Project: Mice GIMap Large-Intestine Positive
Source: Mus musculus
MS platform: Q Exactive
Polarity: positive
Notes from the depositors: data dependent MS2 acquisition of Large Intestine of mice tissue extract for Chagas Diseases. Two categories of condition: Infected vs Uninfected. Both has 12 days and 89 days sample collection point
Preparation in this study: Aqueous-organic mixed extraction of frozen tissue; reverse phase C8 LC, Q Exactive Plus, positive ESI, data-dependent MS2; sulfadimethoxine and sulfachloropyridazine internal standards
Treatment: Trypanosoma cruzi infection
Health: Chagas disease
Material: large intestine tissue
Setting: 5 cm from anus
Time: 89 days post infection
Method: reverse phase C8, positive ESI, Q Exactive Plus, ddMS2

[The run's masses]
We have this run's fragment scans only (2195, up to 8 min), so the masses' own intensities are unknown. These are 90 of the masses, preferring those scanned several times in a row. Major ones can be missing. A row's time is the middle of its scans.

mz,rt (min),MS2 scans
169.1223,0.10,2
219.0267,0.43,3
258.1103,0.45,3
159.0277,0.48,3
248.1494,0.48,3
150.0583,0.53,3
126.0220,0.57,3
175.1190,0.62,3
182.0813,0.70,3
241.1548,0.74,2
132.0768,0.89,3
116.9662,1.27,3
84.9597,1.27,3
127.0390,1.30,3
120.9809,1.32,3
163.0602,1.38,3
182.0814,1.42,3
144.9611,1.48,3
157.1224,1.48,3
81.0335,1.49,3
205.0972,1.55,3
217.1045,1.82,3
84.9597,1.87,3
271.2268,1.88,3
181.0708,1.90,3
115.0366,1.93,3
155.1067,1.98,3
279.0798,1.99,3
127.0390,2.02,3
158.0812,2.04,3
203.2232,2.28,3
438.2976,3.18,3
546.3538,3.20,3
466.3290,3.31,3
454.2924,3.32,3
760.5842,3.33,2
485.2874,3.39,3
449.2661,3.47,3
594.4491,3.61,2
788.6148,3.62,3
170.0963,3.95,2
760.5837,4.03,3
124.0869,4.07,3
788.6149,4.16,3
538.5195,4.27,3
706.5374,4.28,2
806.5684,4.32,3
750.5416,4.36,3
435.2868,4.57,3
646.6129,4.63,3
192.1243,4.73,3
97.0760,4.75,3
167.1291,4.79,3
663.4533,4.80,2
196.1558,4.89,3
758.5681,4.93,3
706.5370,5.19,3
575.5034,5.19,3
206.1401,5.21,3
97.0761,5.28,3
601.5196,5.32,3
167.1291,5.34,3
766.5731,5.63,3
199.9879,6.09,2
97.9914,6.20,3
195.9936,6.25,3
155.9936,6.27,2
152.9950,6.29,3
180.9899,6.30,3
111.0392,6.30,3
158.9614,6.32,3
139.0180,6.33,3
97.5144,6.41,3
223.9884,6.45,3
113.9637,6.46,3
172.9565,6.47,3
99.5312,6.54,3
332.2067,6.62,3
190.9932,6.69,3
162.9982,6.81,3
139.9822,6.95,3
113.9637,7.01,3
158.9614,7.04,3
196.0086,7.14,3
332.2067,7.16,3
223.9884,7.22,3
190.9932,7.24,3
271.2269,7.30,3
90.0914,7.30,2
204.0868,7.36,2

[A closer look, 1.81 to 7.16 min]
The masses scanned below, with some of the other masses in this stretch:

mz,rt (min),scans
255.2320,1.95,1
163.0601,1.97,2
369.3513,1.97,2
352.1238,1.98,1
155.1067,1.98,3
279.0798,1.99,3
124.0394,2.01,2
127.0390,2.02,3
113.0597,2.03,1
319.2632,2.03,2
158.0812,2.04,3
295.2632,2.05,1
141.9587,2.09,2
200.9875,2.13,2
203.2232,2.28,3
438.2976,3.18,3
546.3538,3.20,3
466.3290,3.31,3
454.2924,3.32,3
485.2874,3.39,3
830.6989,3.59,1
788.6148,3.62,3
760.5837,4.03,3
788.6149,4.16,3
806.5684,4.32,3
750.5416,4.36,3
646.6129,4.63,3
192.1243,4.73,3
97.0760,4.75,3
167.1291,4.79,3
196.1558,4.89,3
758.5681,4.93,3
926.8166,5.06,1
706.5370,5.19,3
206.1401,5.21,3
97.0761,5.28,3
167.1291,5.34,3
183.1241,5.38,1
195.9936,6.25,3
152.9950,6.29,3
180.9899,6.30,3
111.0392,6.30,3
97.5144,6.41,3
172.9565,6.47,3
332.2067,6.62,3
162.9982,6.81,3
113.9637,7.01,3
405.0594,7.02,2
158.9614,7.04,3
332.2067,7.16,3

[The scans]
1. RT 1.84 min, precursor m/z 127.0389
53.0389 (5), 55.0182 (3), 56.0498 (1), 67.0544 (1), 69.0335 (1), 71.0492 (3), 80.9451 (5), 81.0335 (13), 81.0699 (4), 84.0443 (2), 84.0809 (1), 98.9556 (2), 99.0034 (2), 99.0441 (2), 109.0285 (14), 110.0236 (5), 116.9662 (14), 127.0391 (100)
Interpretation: The ion is C6H7O3+. Estimated probability 1.00.
Peak formulas, by exact mass: m/z 53.0389 C4H5+ loss of C2H2O3; m/z 55.0182 C3H3O+ loss of C3H4O2; m/z 69.0335 C4H5O+ loss of C2H2O2; m/z 71.0492 C4H7O+ loss of C2O2; m/z 81.0335 C5H5O+ loss of CH2O2; m/z 99.0441 C5H7O2+ loss of CO; m/z 109.0285 C6H5O2+ loss of H2O; m/z 127.0391 precursor

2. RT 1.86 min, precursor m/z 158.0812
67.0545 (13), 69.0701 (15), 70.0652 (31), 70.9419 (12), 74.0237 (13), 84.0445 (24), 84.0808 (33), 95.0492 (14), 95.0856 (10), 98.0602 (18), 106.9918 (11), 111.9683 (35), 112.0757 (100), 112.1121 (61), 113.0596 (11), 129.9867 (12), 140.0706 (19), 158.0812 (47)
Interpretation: The ion is C7H12NO3+. Estimated probability 1.00.
Peak formulas, by exact mass: m/z 67.0545 C5H7+ loss of C2H5NO3; m/z 69.0701 C5H9+ loss of C2H3NO3; m/z 70.0652 C4H8N+ loss of C3H4O3; m/z 74.0237 C2H4NO2+ loss of C5H8O; m/z 84.0445 C4H6NO+ loss of C3H6O2; m/z 84.0808 C5H10N+ loss of C2H2O3; m/z 95.0492 C6H7O+ loss of CH5NO2; m/z 98.0602 C5H8NO+ loss of C2H4O2; m/z 112.0757 C6H10NO+ loss of CH2O2; m/z 113.0596 C6H9O2+ loss of CH3NO; m/z 140.0706 C7H10NO2+ loss of H2O; m/z 158.0812 precursor

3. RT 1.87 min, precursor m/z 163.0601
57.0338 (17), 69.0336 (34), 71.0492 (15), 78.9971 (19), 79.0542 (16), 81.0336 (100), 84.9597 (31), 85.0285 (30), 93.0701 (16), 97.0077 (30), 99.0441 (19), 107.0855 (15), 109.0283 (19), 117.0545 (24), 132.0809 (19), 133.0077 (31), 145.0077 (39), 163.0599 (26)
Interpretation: The ion is C6H11O5+. Estimated probability 1.00.
Peak formulas, by exact mass: m/z 57.0338 C3H5O+; m/z 69.0336 C4H5O+ loss of C2H6O4; m/z 71.0492 C4H7O+ loss of C2H4O4; m/z 81.0336 C5H5O+; m/z 85.0285 C4H5O2+ loss of C2H6O3; m/z 99.0441 C5H7O2+ loss of CH2O2 + H2O; m/z 109.0283 C6H5O2+ loss of 3 H2O; m/z 117.0545 C5H9O3+ loss of CH2O2; m/z 163.0599 precursor

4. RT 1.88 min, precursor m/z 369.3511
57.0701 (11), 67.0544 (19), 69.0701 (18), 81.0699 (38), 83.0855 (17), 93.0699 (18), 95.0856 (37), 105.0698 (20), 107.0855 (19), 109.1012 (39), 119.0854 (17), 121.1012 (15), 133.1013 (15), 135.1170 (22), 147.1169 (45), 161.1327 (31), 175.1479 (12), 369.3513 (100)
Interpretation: Level 4: C27H45+.
Peak formulas, by exact mass: m/z 57.0701 C4H9+; m/z 67.0544 C5H7+; m/z 69.0701 C5H9+; m/z 81.0699 C6H9+; m/z 83.0855 C6H11+; m/z 93.0699 C7H9+; m/z 95.0856 C7H11+; m/z 105.0698 C8H9+; m/z 107.0855 C8H11+; m/z 109.1012 C8H13+; m/z 119.0854 C9H11+; m/z 121.1012 C9H13+; m/z 133.1013 C10H13+; m/z 135.1170 C10H15+; m/z 147.1169 C11H15+; m/z 161.1327 C12H17+; m/z 175.1479 C13H19+; m/z 369.3513 precursor

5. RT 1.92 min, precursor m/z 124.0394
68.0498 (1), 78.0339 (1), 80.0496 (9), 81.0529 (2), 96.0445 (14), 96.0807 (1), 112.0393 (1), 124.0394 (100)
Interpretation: Putatively nicotinic acid (C6H5NO2, [M+H]+): O=C(O)c1cccnc1 The isomer Isonicotinic acid (O=C(O)c1ccncc1) fits about as well. Compound class: Pyridines and derivatives.
Peak formulas, by exact mass: m/z 68.0498 C4H6N+ loss of C2O2; m/z 78.0339 C5H4N+ loss of CH2O2; m/z 80.0496 C5H6N+ loss of CO2; m/z 96.0445 C5H6NO+ loss of CO; m/z 124.0394 precursor

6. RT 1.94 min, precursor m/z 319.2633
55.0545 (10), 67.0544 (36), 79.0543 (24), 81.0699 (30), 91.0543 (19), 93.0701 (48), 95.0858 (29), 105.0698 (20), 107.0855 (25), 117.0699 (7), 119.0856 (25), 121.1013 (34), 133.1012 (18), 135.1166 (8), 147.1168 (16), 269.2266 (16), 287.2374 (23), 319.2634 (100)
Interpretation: Formula C21H34O2 ([M+H]+), rings plus double bonds: 5. No structure assigned.
Peak formulas, by exact mass: m/z 55.0545 C4H7+; m/z 67.0544 C5H7+; m/z 79.0543 C6H7+; m/z 81.0699 C6H9+; m/z 91.0543 C7H7+; m/z 93.0701 C7H9+; m/z 95.0858 C7H11+; m/z 105.0698 C8H9+; m/z 107.0855 C8H11+; m/z 117.0699 C9H9+; m/z 119.0856 C9H11+; m/z 121.1013 C9H13+; m/z 133.1012 C10H13+; m/z 135.1166 C10H15+; m/z 147.1168 C11H15+; m/z 269.2266 C20H29+; m/z 287.2374 C20H31O+ loss of CH4O; m/z 319.2634 precursor

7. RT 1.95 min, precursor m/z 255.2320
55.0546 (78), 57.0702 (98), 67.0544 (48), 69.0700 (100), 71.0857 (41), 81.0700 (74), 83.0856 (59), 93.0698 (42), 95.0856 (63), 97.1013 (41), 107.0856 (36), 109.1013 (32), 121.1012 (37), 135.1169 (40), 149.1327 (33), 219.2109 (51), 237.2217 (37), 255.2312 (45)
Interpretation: The ion is C16H31O2+. Estimated probability 1.00. Likely class: Fatty Acyls.
Peak formulas, by exact mass: m/z 55.0546 C4H7+; m/z 57.0702 C4H9+; m/z 67.0544 C5H7+; m/z 69.0700 C5H9+; m/z 71.0857 C5H11+; m/z 81.0700 C6H9+; m/z 83.0856 C6H11+; m/z 93.0698 C7H9+; m/z 95.0856 C7H11+; m/z 97.1013 C7H13+; m/z 107.0856 C8H11+; m/z 109.1013 C8H13+; m/z 121.1012 C9H13+; m/z 135.1169 C10H15+; m/z 219.2109 C16H27+ loss of 2 H2O; m/z 237.2217 C16H29O+ loss of H2O; m/z 255.2312 precursor

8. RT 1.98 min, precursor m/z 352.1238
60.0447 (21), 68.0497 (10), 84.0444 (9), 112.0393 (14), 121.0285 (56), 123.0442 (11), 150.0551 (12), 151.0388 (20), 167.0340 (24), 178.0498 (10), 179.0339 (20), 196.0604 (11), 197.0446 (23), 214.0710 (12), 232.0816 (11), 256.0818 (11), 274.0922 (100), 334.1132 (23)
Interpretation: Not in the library, but it fragments like Aceneuramic acid (CC(=O)NC(C(O)CC(=O)C(=O)O)C(O)C(O)C(O)CO) offset by +42.0106 = +C2H2O. Likely C13H21NO10, observed as [M+H]+. Likely change: an acetyl group added.
Peak formulas, by exact mass: m/z 60.0447 C2H6NO+; m/z 68.0497 C4H6N+; m/z 84.0444 C4H6NO+; m/z 112.0393 C5H6NO2+; m/z 121.0285 C7H5O2+; m/z 123.0442 C7H7O2+; m/z 150.0551 C8H8NO2+; m/z 151.0388 C8H7O3+; m/z 167.0340 C8H7O4+; m/z 178.0498 C9H8NO3+; m/z 179.0339 C9H7O4+; m/z 214.0710 C9H12NO5+; m/z 232.0816 C9H14NO6+; m/z 256.0818 C11H14NO6+; m/z 274.0922 C11H16NO7+ loss of C2H6O3; m/z 334.1132 C13H20NO9+ loss of H2O

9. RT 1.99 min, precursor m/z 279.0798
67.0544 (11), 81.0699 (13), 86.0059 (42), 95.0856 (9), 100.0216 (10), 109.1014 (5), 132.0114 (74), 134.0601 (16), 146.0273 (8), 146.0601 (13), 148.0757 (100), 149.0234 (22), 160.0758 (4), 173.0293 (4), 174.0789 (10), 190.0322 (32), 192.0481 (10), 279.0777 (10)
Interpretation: [M+H]+ of C13H14N2O3S, probably O=C(O)C1CSC(Cc2c[nH]c3ccc(O)cc23)N1. Estimated probability 0.72. Likely class: Carboxylic acids and derivatives.
Candidates for C13H14N2O3S [M+H]+, with the chance of each: O=C(O)C1CSC(Cc2c[nH]c3ccc(O)cc23)N1 72%; other 28%
Peak formulas, by exact mass: m/z 67.0544 C5H7+; m/z 81.0699 C6H9+; m/z 86.0059 C3H4NS+; m/z 95.0856 C7H11+; m/z 100.0216 C4H6NS+; m/z 132.0114 C4H6NO2S+ (piece *C1NC(C(=O)O)CS1); m/z 134.0601 C8H8NO+ (piece *c1c[nH]c2ccc(O)cc12); m/z 146.0273 C5H8NO2S+ (piece *CC1NC(C(=O)O)CS1); m/z 146.0601 C9H8NO+ (piece *Cc1c[nH]c2ccc(O)cc12); m/z 148.0757 C9H10NO+ (piece *Cc1c[nH]c2ccc(O)cc12); m/z 149.0234 C8H5O3+; m/z 160.0758 C10H10NO+; m/z 190.0322 C10H8NOS+ loss of C3H7NO2; m/z 192.0481 C10H10NOS+ loss of C3H5NO2; m/z 279.0777 precursor

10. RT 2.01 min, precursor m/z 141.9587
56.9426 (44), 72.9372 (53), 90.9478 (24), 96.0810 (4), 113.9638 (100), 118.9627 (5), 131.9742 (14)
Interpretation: Likely inorganic or metal-containing ion. Estimated probability 0.80.

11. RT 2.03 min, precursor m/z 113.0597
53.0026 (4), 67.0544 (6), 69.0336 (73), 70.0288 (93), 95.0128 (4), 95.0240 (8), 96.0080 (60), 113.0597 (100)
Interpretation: C6H9O2+; most likely C6H8O2 as [M+H]+. No structure assigned.

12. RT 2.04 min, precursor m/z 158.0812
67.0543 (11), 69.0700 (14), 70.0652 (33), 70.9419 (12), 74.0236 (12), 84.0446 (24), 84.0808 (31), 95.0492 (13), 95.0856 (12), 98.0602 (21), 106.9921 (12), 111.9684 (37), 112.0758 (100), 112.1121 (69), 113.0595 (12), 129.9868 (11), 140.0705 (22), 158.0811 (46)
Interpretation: C7H12NO3+; most likely C7H11NO3 as [M+H]+. No structure assigned. Estimated probability 0.70.
Peak formulas, by exact mass: m/z 67.0543 C5H7+ loss of C2H5NO3; m/z 69.0700 C5H9+ loss of C2H3NO3; m/z 70.0652 C4H8N+ loss of C3H4O3; m/z 74.0236 C2H4NO2+ loss of C5H8O; m/z 84.0446 C4H6NO+ loss of C3H6O2; m/z 84.0808 C5H10N+ loss of C2H2O3; m/z 95.0492 C6H7O+ loss of CH5NO2; m/z 98.0602 C5H8NO+ loss of C2H4O2; m/z 112.0758 C6H10NO+ loss of CH2O2; m/z 113.0595 C6H9O2+ loss of CH3NO; m/z 140.0705 C7H10NO2+ loss of H2O; m/z 158.0811 precursor

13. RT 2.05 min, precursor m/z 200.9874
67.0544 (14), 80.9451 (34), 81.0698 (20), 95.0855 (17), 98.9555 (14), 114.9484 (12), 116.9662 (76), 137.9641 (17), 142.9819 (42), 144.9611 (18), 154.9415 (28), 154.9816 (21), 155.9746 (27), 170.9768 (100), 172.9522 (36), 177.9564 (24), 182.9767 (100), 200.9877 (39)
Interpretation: Likely inorganic or metal-containing ion. Estimated probability 0.80.

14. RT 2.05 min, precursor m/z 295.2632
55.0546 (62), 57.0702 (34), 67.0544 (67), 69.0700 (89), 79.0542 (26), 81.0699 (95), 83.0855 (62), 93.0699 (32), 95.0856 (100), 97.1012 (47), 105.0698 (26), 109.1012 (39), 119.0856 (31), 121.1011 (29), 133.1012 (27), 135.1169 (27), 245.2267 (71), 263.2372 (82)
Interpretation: Tentatively the lipid FA 18:1;O methyl ester (C19H36O3, [M+H-H2O]+). Estimated probability 0.66.
Peak formulas, by exact mass: m/z 55.0546 C4H7+; m/z 57.0702 C4H9+; m/z 67.0544 C5H7+; m/z 69.0700 C5H9+; m/z 79.0542 C6H7+; m/z 81.0699 C6H9+; m/z 83.0855 C6H11+; m/z 93.0699 C7H9+; m/z 95.0856 C7H11+; m/z 97.1012 C7H13+; m/z 105.0698 C8H9+; m/z 109.1012 C8H13+; m/z 119.0856 C9H11+; m/z 121.1011 C9H13+; m/z 133.1012 C10H13+; m/z 135.1169 C10H15+; m/z 245.2267 C18H29+; m/z 263.2372 C18H31O+ loss of CH4O

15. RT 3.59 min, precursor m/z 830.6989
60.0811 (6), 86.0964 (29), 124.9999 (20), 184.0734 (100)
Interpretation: Lipid: PC O-40:1 (C48H96NO7P, [M+H]+). Only the total of carbons and double bonds is known.
Peak formulas, by exact mass: m/z 60.0811 C3H10N+; m/z 86.0964 C5H12N+; m/z 124.9999 C2H6O4P+; m/z 184.0734 C5H15NO4P+

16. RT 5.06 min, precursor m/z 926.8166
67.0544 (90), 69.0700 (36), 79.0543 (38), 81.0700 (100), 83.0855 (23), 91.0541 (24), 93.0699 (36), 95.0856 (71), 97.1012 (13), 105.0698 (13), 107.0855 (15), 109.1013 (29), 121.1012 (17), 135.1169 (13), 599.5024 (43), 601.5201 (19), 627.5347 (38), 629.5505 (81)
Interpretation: [M+NH4]+ of TG 56:5, C59H104O6 (rule-based lipid annotation).
Peak formulas, by exact mass: m/z 67.0544 C5H7+; m/z 69.0700 C5H9+; m/z 79.0543 C6H7+; m/z 81.0700 C6H9+; m/z 83.0855 C6H11+; m/z 91.0541 C7H7+; m/z 93.0699 C7H9+; m/z 95.0856 C7H11+; m/z 97.1012 C7H13+; m/z 105.0698 C8H9+; m/z 107.0855 C8H11+; m/z 109.1013 C8H13+; m/z 121.1012 C9H13+; m/z 135.1169 C10H15+; m/z 599.5024 C39H67O4+; m/z 601.5201 C39H69O4+; m/z 627.5347 C41H71O4+; m/z 629.5505 C41H73O4+

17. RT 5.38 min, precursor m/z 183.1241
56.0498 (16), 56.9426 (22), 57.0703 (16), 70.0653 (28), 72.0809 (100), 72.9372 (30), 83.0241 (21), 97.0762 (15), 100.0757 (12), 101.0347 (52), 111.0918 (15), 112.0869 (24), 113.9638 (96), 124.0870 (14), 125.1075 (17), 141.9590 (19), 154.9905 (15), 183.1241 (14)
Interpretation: The ion is C8H15N4O+. This ion alone may not settle the call. Estimated probability 0.95.
Peak formulas, by exact mass: m/z 56.0498 C3H6N+; m/z 57.0703 C4H9+; m/z 70.0653 C4H8N+; m/z 72.0809 C4H10N+; m/z 83.0241 C3H3N2O+; m/z 97.0762 C5H9N2+ loss of C3H6N2O; m/z 100.0757 C5H10NO+ loss of C3H5N3; m/z 111.0918 C6H11N2+ loss of C2H4N2O; m/z 112.0869 C5H10N3+ loss of C3H5NO; m/z 124.0870 C6H10N3+ loss of C2H5NO; m/z 125.1075 C7H13N2+ loss of CH2N2O; m/z 183.1241 precursor

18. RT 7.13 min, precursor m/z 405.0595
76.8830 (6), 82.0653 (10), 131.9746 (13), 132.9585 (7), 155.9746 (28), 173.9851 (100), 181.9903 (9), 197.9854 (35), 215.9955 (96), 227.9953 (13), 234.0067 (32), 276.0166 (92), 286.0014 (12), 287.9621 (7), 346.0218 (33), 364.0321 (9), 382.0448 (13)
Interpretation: Best formula C14H16N2O10S as [M+H]+; not identified further.
Peak formulas, by exact mass: m/z 82.0653 C5H8N+; m/z 131.9746 C3H2NO3S+; m/z 132.9585 C3HO4S+; m/z 173.9851 C5H4NO4S+; m/z 181.9903 C7H4NO3S+; m/z 197.9854 C7H4NO4S+; m/z 215.9955 C7H6NO5S+; m/z 227.9953 C8H6NO5S+; m/z 234.0067 C7H8NO6S+; m/z 276.0166 C9H10NO7S+; m/z 286.0014 C10H8NO7S+; m/z 346.0218 C12H12NO9S+ loss of C2H5NO; m/z 364.0321 C12H14NO10S+ loss of C2H3N

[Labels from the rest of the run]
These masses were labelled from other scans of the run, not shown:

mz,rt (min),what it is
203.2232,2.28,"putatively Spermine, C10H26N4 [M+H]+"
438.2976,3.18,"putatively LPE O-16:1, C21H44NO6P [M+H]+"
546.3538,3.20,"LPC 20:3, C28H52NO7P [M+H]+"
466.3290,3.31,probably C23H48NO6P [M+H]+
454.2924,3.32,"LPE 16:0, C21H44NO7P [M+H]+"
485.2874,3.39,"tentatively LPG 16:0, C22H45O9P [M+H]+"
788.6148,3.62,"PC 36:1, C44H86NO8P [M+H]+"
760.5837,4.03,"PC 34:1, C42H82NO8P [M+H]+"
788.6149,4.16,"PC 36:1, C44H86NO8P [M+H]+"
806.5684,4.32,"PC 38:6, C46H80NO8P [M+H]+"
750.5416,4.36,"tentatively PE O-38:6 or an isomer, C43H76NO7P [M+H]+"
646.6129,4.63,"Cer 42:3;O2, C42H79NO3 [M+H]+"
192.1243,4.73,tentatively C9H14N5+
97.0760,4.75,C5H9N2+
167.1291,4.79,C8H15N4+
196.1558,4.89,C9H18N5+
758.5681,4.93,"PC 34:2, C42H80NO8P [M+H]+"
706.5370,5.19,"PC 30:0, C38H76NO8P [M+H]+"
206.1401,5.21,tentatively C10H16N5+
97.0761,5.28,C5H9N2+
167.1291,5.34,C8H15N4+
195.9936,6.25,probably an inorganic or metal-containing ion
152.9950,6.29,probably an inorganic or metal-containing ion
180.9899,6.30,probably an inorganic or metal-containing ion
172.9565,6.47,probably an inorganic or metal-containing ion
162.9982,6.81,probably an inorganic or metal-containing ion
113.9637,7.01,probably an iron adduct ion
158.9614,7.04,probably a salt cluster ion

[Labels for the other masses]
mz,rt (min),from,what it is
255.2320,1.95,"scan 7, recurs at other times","C16H31O2+ (perhaps background, or a peak's tail)"
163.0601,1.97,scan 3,C6H11O5+
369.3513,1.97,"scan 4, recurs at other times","C27H45+ (perhaps background, or a peak's tail)"
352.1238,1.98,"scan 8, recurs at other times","probably C13H21NO10 [M+H]+ (perhaps background, or a peak's tail)"
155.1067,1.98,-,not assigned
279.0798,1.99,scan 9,"likely O=C(O)C1CSC(Cc2c[nH]c3ccc(O)cc23)N1, C13H14N2O3S [M+H]+"
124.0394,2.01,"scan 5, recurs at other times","putatively nicotinic acid or an isomer, C6H5NO2 [M+H]+ (perhaps background, or a peak's tail)"
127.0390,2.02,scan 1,C6H7O3+
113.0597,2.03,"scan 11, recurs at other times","probably C6H8O2 [M+H]+ (perhaps background, or a peak's tail)"
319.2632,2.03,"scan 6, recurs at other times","probably C21H34O2 [M+H]+ (perhaps background, or a peak's tail)"
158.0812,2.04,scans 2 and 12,probably C7H11NO3 [M+H]+
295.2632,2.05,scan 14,"tentatively FA 18:1;O methyl ester, C19H36O3 [M+H-H2O]+"
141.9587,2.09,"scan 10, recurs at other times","probably an inorganic or metal-containing ion (perhaps background, or a peak's tail)"
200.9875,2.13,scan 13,probably an inorganic or metal-containing ion
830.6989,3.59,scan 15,"PC O-40:1, C48H96NO7P [M+H]+"
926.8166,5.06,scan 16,"TG 56:5, C59H104O6 [M+NH4]+"
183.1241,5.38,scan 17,probably C8H15N4O+
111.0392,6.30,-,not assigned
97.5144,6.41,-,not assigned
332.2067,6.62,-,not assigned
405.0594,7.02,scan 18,probably C14H16N2O10S [M+H]+
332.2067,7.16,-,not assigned